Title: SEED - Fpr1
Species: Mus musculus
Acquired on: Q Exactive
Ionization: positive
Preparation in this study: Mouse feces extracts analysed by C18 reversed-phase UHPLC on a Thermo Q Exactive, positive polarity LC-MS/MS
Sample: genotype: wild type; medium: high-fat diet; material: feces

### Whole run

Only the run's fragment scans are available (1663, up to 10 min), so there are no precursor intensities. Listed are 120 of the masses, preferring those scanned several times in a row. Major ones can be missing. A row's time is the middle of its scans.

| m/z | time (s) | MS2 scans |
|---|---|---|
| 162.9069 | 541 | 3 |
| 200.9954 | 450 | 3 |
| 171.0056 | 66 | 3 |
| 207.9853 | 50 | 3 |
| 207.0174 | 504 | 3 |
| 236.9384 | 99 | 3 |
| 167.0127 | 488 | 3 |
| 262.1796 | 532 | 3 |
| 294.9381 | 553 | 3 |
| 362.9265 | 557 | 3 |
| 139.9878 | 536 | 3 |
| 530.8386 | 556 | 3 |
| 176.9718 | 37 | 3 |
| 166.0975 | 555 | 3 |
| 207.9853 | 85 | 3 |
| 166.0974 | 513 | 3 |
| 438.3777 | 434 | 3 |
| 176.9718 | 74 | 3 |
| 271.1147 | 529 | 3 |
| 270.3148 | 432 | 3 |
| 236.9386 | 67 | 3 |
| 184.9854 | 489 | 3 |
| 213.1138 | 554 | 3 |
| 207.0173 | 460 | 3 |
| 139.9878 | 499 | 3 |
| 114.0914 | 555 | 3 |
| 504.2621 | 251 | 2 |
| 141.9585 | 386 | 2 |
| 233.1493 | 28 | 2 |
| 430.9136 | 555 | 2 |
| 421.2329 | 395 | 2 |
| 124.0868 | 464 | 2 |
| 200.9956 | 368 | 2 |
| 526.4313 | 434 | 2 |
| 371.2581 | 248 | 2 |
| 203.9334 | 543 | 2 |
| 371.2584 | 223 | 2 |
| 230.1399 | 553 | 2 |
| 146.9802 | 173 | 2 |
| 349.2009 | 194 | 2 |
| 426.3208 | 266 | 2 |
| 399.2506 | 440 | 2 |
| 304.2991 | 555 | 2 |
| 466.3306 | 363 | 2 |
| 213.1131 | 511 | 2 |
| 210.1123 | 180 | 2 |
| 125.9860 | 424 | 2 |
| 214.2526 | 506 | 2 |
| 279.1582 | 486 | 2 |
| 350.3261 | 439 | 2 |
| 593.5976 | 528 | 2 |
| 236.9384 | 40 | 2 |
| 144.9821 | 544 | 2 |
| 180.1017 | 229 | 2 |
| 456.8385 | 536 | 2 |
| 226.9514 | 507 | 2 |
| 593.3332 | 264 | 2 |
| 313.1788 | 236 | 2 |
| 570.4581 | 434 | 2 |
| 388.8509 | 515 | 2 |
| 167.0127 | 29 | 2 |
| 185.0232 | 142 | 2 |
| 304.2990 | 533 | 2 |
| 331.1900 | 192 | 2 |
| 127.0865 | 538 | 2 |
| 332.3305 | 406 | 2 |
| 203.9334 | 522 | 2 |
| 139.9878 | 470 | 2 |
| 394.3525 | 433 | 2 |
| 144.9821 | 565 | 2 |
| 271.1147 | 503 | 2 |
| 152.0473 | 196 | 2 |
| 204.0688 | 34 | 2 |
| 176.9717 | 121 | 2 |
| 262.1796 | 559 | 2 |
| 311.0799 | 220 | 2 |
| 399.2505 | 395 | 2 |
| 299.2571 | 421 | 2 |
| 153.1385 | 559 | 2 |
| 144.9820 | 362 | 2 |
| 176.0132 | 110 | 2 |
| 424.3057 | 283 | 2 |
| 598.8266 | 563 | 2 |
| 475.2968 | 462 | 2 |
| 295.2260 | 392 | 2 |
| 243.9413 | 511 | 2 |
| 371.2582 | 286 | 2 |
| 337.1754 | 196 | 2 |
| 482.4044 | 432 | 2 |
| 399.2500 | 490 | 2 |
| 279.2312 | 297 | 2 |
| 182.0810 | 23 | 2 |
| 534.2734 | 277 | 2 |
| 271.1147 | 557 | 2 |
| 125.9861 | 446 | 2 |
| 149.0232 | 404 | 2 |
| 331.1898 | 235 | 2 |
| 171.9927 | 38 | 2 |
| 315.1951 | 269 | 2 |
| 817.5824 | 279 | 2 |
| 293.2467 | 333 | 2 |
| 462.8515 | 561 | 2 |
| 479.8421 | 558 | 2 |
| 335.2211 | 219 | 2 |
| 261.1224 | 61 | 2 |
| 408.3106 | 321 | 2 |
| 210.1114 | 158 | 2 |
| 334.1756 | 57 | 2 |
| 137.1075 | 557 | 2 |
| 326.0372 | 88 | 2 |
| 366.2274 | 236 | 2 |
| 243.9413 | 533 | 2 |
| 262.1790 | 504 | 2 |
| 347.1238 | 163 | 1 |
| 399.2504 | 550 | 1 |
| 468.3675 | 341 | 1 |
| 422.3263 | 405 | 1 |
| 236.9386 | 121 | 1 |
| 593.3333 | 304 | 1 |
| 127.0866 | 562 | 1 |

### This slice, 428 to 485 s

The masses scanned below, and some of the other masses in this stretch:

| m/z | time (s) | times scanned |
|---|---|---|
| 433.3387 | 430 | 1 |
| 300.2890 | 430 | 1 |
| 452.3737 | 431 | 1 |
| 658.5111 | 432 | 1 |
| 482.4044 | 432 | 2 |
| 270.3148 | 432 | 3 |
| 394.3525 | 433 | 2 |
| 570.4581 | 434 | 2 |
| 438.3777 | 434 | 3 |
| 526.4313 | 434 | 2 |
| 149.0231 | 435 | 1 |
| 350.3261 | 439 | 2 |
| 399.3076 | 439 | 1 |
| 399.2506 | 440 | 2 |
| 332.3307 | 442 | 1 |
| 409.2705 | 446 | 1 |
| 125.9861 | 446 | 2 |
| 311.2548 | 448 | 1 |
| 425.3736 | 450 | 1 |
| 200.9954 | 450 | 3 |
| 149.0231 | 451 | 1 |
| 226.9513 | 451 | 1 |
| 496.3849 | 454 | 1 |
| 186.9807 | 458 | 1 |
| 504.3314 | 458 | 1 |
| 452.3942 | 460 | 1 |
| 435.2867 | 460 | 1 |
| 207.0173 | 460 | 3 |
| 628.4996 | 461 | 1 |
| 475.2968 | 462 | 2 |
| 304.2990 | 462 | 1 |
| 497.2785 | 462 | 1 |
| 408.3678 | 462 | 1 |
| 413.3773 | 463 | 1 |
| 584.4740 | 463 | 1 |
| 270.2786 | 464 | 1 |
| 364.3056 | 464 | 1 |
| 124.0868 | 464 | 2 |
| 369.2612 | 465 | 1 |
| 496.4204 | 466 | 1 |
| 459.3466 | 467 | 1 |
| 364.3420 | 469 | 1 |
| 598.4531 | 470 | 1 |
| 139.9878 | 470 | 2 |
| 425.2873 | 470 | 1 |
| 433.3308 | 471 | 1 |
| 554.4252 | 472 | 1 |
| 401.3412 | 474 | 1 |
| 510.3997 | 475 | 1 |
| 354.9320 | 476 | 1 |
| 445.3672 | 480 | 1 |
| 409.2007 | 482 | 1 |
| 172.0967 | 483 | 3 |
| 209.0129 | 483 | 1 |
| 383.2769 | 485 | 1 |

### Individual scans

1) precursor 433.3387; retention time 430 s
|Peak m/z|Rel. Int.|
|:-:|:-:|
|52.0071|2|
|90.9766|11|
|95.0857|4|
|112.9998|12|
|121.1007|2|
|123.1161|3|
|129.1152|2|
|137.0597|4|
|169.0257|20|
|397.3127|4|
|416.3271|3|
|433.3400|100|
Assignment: Small ions: 123.1161 C9H15+, 121.1007 C9H13+, 95.0857 C7H11+. No formula scored well. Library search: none.

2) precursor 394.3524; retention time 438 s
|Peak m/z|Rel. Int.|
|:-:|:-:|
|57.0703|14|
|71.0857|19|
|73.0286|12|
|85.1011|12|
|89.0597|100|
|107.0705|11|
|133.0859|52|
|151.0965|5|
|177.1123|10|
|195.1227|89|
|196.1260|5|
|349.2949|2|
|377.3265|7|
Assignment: Likely formula C21H44O5 ([M+NH4]+, ion C21H48NO5+). Likely class: Organooxygen compounds.
Peak formulas, by exact mass: 57.0703: C4H9+; 71.0857: C5H11+; 73.0286: C3H5O2+; 85.1011: C6H13+; 107.0705: C4H11O3+; 151.0965: C6H15O4+; 195.1227: C8H19O5+; 377.3265: C21H45O5+ loss of NH3

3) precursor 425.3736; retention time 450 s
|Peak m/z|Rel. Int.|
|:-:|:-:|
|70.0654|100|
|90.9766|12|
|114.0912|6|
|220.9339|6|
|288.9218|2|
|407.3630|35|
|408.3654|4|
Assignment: Ion formula probably C25H49N2O3+.
Peak formulas, by exact mass: 70.0654: C4H8N+; 114.0912: C6H12NO+; 407.3630: C25H47N2O2+ loss of H2O

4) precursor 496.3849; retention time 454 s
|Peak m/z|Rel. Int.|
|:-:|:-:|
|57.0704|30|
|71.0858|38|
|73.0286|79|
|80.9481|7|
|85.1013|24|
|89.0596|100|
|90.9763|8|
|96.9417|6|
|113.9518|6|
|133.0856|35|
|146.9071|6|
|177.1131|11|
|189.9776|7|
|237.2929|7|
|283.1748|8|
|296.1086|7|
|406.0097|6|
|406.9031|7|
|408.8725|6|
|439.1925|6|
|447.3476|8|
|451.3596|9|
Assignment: Likely formula C25H50O8 ([M+NH4]+, ion C25H54NO8+). Likely class: Carboxylic acids and derivatives.
Possible structures for C25H50O8 [M+NH4]+ (probability): CCCCCCCCCCCCOCCOCCOCCOCCOCCOCCOC=O (in silico): 18%; other: 82%
Peak formulas, by exact mass: 57.0704: C4H9+; 71.0858: C5H11+; 73.0286: C3H5O2+; 85.1013: C6H13+; 89.0596: C4H9O2+; 133.0856: C6H13O3+; 283.1748: C12H27O7+

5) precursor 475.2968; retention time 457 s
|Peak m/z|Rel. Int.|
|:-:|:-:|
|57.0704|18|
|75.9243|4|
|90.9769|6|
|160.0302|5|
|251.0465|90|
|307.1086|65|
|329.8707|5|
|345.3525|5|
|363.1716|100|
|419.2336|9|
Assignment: Tentatively bis(2,4-ditert-butylphenyl) hydrogen phosphate, CC(C)(C)c1ccc(OP(=O)(O)Oc2ccc(C(C)(C)C)cc2C(C)(C)C)c(C(C)(C)C)c1 (C28H43O4P, [M+H]+). Likely class: Organic phosphoric acids and derivatives.
Possible structures for C28H43O4P [M+H]+ (probability): bis(2,4-ditert-butylphenyl) hydrogen phosphate, CC(C)(C)c1ccc(OP(=O)(O)Oc2ccc(C(C)(C)C)cc2C(C)(C)C)c(C(C)(C)C)c1: 58%; other: 42%
Peak formulas, by exact mass: 57.0704: C4H9+; 251.0465: C12H12O4P+; 307.1086: C16H20O4P+; 363.1716: C20H28O4P+; 419.2336: C24H36O4P+ loss of C4H8

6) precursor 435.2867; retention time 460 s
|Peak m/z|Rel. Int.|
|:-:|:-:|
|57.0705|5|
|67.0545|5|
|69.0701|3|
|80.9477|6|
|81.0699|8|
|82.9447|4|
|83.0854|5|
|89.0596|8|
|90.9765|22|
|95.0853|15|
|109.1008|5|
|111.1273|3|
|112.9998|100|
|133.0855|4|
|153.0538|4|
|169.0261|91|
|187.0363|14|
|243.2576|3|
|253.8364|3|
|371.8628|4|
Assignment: Likely formula C22H43O6P ([M+H]+, ion C22H44O6P+).
Possible structures for C22H43O6P [M+H]+ (probability): CCCCCCCCC=CCCCCCCC=COCC(O)COP(=O)(O)OC (in silico): 15%; other: 85%
Peak formulas, by exact mass: 57.0705: C4H9+; 67.0545: C5H7+; 81.0699: C6H9+; 83.0854: C6H11+; 95.0853: C7H11+; 109.1008: C8H13+; 112.9998: CH6O4P+; 153.0538: C8H9O3+; 169.0261: C4H10O5P+; 187.0363: C4H12O6P+

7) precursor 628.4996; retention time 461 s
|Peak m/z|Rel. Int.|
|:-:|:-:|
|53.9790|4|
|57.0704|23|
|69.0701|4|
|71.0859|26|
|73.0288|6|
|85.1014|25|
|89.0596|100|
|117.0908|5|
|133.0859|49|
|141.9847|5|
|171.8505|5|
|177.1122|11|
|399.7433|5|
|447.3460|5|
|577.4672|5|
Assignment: Likely formula C32H66O10 ([M+NH4]+, ion C32H70NO10+).
Possible structures for C32H66O10 [M+NH4]+ (probability): CCCCCCCCCCCCCCOCCOCCOCCOCCOCCOCCOCCOCCOCCO: 50%; other: 50%
Peak formulas, by exact mass: 57.0704: C4H9+; 69.0701: C5H9+; 71.0859: C5H11+; 73.0288: C3H5O2+; 85.1014: C6H13+; 89.0596: C4H9O2+; 117.0908: C6H13O2+; 133.0859: C6H13O3+; 177.1122: C8H17O4+

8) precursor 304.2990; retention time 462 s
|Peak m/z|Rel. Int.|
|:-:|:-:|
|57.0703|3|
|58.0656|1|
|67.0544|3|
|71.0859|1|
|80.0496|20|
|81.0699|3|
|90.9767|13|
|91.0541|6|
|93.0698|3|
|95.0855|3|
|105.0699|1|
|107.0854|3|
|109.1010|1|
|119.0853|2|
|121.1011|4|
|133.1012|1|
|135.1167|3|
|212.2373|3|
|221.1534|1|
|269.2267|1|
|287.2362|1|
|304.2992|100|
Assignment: [M]+ of C21H38N; probably Cetylpyridinium, CCCCCCCCCCCCCCCC[n+]1ccccc1 or a near isomer. Likely class: Pyridines and derivatives. This scan alone may not settle the call.
Peak formulas, by exact mass: 57.0703: C4H9+; 58.0656: C3H8N+; 67.0544: C5H7+; 71.0859: C5H11+; 80.0496: C5H6N+; 81.0699: C6H9+; 91.0541: C7H7+; 93.0698: C7H9+; 95.0855: C7H11+; 105.0699: C8H9+; 107.0854: C8H11+; 109.1010: C8H13+; 119.0853: C9H11+; 121.1011: C9H13+; 133.1012: C10H13+; 135.1167: C10H15+; 212.2373: C14H30N+ loss of C7H8; 304.2992: C21H38N+ precursor

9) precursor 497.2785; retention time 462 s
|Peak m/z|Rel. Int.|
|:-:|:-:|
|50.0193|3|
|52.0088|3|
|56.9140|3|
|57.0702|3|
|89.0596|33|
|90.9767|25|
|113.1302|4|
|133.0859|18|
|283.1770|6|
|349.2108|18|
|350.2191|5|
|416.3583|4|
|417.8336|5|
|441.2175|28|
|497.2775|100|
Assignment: Appears at about the same time as scan 5, and together they fit one molecule, C28H43O4P, as [M+H]+ there and [M+Na]+ here. The ion is then C28H43NaO4P+.

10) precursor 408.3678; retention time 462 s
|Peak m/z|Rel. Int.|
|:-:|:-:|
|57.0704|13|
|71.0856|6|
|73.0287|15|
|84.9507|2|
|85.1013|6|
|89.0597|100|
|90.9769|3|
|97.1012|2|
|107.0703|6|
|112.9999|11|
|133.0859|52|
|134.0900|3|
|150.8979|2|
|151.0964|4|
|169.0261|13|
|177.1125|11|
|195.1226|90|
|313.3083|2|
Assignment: [M+NH4]+ of C22H46O5; a weak lead is 2-[2-[2-(2-tetradecoxyethoxy)ethoxy]ethoxy]ethanol, CCCCCCCCCCCCCCOCCOCCOCCOCCO or something close to it.
Peak formulas, by exact mass: 57.0704: C4H9+; 71.0856: C5H11+; 73.0287: C3H5O2+; 85.1013: C6H13+; 107.0703: C4H11O3+; 151.0964: C6H15O4+; 195.1226: C8H19O5+

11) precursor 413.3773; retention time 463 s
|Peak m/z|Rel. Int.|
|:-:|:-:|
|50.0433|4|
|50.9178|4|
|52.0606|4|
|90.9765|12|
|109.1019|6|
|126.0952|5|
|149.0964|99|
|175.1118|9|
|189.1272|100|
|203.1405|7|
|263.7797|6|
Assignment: [M+H-H2O]+ of C29H50O2; a weak lead is alpha-Tocopherol, Cc1c(C)c2c(c(C)c1O)CCC(C)(CCCC(C)CCCC(C)CCCC(C)C)O2 or something close to it. Likely class: Prenol lipids.
Peak formulas, by exact mass: 109.1019: C8H13+; 149.0964: C10H13O+; 175.1118: C12H15O+; 189.1272: C13H17O+

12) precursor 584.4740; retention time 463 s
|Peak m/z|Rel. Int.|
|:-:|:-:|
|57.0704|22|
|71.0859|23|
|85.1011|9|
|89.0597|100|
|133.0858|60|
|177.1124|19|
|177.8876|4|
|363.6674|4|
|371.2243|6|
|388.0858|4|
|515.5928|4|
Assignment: [M+NH4]+ of C30H62O9; a weak lead is CCCCCCCCCCCCCCOCCOCCOCCOCCOCCOCCOCCOCCO or something close to it. Likely class: Organooxygen compounds.
Peak formulas, by exact mass: 57.0704: C4H9+; 71.0859: C5H11+; 85.1011: C6H13+; 89.0597: C4H9O2+; 133.0858: C6H13O3+; 177.1124: C8H17O4+

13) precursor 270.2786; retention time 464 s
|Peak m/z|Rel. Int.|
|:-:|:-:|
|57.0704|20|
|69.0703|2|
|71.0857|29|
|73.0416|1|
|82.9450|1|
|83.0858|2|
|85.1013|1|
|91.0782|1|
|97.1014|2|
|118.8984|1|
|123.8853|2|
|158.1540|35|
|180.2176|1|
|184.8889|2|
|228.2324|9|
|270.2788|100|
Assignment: Likely formula C17H35NO ([M+H]+, ion C17H36NO+).
Possible structures for C17H35NO [M+H]+ (probability): N,N-bis(2-ethylhexyl)formamide, CCCCC(CC)CN(C=O)CC(CC)CCCC: 28%; N,N-dioctylformamide, CCCCCCCCN(C=O)CCCCCCCC: 6%; N-octylnonanamide, CCCCCCCCNC(=O)CCCCCCCC: 4%; other: 62%
Peak formulas, by exact mass: 57.0704: C4H9+; 69.0703: C5H9+; 71.0857: C5H11+; 83.0858: C6H11+; 85.1013: C6H13+; 97.1014: C7H13+; 158.1540: C9H20NO+; 228.2324: C14H30NO+ loss of C3H6; 270.2788: C17H36NO+ precursor

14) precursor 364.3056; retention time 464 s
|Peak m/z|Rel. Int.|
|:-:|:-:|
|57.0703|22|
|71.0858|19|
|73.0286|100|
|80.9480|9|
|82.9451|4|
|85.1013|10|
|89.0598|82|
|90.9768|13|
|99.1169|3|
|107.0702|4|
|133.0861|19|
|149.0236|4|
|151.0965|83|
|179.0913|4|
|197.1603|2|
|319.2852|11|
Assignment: [M+NH4]+ of C19H38O5; probably 2-[2-(2-dodecoxyethoxy)ethoxy]ethyl formate, CCCCCCCCCCCCOCCOCCOCCOC=O or a near isomer. Likely class: Carboxylic acids and derivatives.
Peak formulas, by exact mass: 57.0703: C4H9+; 71.0858: C5H11+; 73.0286: C3H5O2+; 85.1013: C6H13+; 151.0965: C6H15O4+; 319.2852: C18H39O4+ loss of CH3NO

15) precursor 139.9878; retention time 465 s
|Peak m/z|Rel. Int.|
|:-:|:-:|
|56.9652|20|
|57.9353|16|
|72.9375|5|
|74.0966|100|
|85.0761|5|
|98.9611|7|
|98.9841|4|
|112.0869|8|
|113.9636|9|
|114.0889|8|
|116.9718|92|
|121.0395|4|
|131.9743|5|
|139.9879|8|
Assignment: Likely inorganic or metal-containing ion. This scan alone may not settle the call.

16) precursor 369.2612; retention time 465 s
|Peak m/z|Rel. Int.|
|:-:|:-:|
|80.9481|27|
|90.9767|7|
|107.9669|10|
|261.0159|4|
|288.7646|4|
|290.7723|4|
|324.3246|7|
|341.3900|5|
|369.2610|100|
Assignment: Comes out with scan 14, and together they fit one molecule, C19H38O5, as [M+NH4]+ there and [M+Na]+ here. That would make the ion C19H38NaO5+.

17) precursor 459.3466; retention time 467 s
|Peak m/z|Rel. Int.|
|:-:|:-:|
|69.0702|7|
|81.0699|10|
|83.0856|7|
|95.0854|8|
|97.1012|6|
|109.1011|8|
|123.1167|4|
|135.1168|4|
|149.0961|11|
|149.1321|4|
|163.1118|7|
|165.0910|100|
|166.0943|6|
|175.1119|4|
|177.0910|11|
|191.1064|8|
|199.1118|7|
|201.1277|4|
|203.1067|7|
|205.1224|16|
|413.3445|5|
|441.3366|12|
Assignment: The ion is C29H47O4+. Likely class: Prenol lipids.
Peak formulas, by exact mass: 69.0702: C5H9+; 81.0699: C6H9+; 83.0856: C6H11+; 95.0854: C7H11+; 97.1012: C7H13+; 109.1011: C8H13+; 123.1167: C9H15+; 149.0961: C10H13O+; 149.1321: C11H17+; 163.1118: C11H15O+; 165.0910: C10H13O2+; 175.1119: C12H15O+; 177.0910: C11H13O2+; 191.1064: C12H15O2+; 199.1118: C14H15O+; 203.1067: C13H15O2+; 205.1224: C13H17O2+; 441.3366: C29H45O3+ loss of H2O

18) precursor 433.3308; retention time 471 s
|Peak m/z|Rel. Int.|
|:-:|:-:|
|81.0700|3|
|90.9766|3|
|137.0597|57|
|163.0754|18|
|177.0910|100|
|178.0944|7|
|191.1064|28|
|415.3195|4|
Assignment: The ion is C27H45O4+. Likely class: Prenol lipids.
Peak formulas, by exact mass: 137.0597: C8H9O2+; 163.0754: C10H11O2+; 177.0910: C11H13O2+; 191.1064: C12H15O2+; 415.3195: C27H43O3+ loss of H2O

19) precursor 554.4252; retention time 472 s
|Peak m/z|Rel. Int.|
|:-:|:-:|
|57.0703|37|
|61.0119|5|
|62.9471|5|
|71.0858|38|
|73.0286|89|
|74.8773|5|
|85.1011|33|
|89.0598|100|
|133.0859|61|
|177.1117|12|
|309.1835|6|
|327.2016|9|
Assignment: Likely formula C28H56O9 ([M+NH4]+, ion C28H60NO9+).
Possible structures for C28H56O9 [M+NH4]+ (probability): CCCCCCCCCCCCCC(=O)OCCOCCOCCOCCOCCOCCOCCO: 25%; other: 75%
Peak formulas, by exact mass: 57.0703: C4H9+; 71.0858: C5H11+; 73.0286: C3H5O2+; 85.1011: C6H13+; 89.0598: C4H9O2+; 133.0859: C6H13O3+; 177.1117: C8H17O4+; 327.2016: C14H31O8+

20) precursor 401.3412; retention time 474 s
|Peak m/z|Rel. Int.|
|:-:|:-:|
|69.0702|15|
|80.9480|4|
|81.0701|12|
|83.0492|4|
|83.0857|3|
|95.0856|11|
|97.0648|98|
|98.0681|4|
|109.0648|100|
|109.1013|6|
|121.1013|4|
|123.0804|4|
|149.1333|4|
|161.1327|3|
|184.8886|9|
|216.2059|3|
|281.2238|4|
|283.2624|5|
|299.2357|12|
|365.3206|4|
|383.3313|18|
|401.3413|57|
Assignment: The ion is C27H45O2+. Likely class: Steroids and steroid derivatives.
Peak formulas, by exact mass: 69.0702: C5H9+; 81.0701: C6H9+; 83.0492: C5H7O+; 95.0856: C7H11+; 97.0648: C6H9O+; 109.0648: C7H9O+; 109.1013: C8H13+; 121.1013: C9H13+; 123.0804: C8H11O+; 283.2624: C18H35O2+; 299.2357: C21H31O+; 365.3206: C27H41+ loss of 2 H2O; 383.3313: C27H43O+ loss of H2O; 401.3413: C27H45O2+ precursor

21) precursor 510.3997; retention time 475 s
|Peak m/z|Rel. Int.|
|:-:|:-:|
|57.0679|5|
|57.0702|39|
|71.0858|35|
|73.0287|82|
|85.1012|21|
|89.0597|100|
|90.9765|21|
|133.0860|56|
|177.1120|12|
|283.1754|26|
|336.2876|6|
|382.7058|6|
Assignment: Likely formula C26H52O8 ([M+NH4]+, ion C26H56NO8+).
Possible structures for C26H52O8 [M+NH4]+ (probability): CCCCCCCCCCCCCOCCOCCOCCOCCOCCOCCOC=O (in silico): 5%; CCCCCCCCCCCCCC(=O)OCCOCCOCCOCCOCCOCCO: 5%; other: 90%
Peak formulas, by exact mass: 57.0702: C4H9+; 71.0858: C5H11+; 73.0287: C3H5O2+; 85.1012: C6H13+; 89.0597: C4H9O2+; 133.0860: C6H13O3+; 177.1120: C8H17O4+; 283.1754: C12H27O7+

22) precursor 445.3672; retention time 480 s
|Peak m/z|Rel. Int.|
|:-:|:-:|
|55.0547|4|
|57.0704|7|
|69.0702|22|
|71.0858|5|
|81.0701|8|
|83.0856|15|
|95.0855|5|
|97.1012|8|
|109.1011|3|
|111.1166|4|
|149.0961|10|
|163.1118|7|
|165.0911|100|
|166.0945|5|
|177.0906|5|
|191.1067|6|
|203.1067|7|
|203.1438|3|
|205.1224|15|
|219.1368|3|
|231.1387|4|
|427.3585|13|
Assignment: The ion is C29H49O3+. Likely class: Prenol lipids.
Peak formulas, by exact mass: 55.0547: C4H7+; 57.0704: C4H9+; 69.0702: C5H9+; 71.0858: C5H11+; 81.0701: C6H9+; 83.0856: C6H11+; 95.0855: C7H11+; 97.1012: C7H13+; 111.1166: C8H15+; 149.0961: C10H13O+; 163.1118: C11H15O+; 165.0911: C10H13O2+; 177.0906: C11H13O2+; 191.1067: C12H15O2+; 203.1067: C13H15O2+; 205.1224: C13H17O2+; 427.3585: C29H47O2+ loss of H2O

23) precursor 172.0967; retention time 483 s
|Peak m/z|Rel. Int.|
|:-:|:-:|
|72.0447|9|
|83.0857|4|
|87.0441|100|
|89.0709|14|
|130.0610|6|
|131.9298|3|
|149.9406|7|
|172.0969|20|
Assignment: The ion is C8H14NO3+.
Peak formulas, by exact mass: 72.0447: C3H6NO+; 87.0441: C4H7O2+ loss of C4H7NO; 172.0969: C8H14NO3+ precursor

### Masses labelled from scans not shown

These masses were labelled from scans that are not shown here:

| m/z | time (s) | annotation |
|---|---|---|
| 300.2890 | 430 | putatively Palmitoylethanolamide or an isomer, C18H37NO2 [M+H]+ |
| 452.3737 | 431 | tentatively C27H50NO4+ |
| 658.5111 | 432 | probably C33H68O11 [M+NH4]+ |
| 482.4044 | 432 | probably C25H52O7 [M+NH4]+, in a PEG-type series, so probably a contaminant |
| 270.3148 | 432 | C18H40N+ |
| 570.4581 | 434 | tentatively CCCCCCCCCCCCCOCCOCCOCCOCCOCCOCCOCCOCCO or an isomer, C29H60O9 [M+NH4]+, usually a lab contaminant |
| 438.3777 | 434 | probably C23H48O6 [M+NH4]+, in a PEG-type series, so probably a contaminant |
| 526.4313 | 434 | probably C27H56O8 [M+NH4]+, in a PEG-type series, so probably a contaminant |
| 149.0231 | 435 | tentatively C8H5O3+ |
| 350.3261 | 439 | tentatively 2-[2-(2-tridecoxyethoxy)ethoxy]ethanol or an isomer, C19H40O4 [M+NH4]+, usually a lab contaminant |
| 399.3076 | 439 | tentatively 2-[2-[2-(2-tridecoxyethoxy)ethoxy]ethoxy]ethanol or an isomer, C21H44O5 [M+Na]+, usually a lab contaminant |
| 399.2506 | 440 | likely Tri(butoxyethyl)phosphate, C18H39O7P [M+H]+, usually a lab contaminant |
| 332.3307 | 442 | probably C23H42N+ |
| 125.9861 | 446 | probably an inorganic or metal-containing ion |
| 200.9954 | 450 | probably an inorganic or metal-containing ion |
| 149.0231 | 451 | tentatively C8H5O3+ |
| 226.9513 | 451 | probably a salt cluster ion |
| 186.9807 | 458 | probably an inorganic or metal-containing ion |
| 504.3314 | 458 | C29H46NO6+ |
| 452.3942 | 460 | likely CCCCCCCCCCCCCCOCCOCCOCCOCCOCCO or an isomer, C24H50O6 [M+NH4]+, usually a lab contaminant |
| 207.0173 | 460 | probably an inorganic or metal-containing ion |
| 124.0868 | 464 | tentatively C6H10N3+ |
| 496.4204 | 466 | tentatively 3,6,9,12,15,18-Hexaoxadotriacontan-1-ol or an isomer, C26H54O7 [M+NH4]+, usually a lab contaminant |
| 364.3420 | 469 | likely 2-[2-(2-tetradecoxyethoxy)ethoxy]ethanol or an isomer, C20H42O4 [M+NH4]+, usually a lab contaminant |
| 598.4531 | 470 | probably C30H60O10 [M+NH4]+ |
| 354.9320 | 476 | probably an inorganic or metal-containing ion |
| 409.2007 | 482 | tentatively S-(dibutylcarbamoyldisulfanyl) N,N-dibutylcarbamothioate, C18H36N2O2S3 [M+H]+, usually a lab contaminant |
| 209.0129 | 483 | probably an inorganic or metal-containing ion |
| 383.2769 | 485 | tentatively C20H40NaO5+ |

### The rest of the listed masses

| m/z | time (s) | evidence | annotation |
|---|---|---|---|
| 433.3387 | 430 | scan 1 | unknown |
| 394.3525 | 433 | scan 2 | probably C21H44O5 [M+NH4]+, in a PEG-type series, so probably a contaminant |
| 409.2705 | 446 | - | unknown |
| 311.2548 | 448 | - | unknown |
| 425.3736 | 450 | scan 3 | tentatively C25H49N2O3+ |
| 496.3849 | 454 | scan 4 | probably C25H50O8 [M+NH4]+ |
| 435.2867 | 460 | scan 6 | probably C22H43O6P [M+H]+ |
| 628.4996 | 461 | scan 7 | probably C32H66O10 [M+NH4]+ |
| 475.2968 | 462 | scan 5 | tentatively bis(2,4-ditert-butylphenyl) hydrogen phosphate, C28H43O4P [M+H]+, usually a lab contaminant |
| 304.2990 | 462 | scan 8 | likely Cetylpyridinium or an isomer, C21H38N [M]+, usually a lab contaminant |
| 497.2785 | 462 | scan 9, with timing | probably [M+Na]+ of the molecule that gives 475.2968 (C28H43O4P), usually a lab contaminant |
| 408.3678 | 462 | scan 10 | tentatively 2-[2-[2-(2-tetradecoxyethoxy)ethoxy]ethoxy]ethanol or an isomer, C22H46O5 [M+NH4]+, usually a lab contaminant |
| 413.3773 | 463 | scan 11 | tentatively alpha-Tocopherol or an isomer, C29H50O2 [M+H-H2O]+ |
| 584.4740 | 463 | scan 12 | tentatively CCCCCCCCCCCCCCOCCOCCOCCOCCOCCOCCOCCOCCO or an isomer, C30H62O9 [M+NH4]+, usually a lab contaminant |
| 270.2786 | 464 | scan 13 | probably C17H35NO [M+H]+ |
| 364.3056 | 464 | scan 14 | likely 2-[2-(2-dodecoxyethoxy)ethoxy]ethyl formate or an isomer, C19H38O5 [M+NH4]+, usually a lab contaminant |
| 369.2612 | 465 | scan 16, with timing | probably [M+Na]+ of the molecule that gives 364.3056 (likely 2-[2-(2-dodecoxyethoxy)ethoxy]ethyl formate or an isomer), usually a lab contaminant |
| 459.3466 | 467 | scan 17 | C29H47O4+ |
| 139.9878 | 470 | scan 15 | probably an inorganic or metal-containing ion |
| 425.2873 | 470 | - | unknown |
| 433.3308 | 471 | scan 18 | C27H45O4+ |
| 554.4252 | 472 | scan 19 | probably C28H56O9 [M+NH4]+ |
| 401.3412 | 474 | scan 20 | C27H45O2+ |
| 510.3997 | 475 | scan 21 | probably C26H52O8 [M+NH4]+ |
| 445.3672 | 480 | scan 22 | C29H49O3+ |
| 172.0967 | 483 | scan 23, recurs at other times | C8H14NO3+ (perhaps background, or a peak's tail) |

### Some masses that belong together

- At 462 s, 2 masses probably come from one molecule, tentatively bis(2,4-ditert-butylphenyl) hydrogen phosphate (C28H43O4P), usually a lab contaminant: 475.2968 [M+H]+ and 497.2785 [M+Na]+.
- At 464 s, 2 masses probably come from one molecule, likely 2-[2-(2-dodecoxyethoxy)ethoxy]ethyl formate or an isomer (C19H38O5), usually a lab contaminant: 364.3056 [M+NH4]+ and 369.2612 [M+Na]+.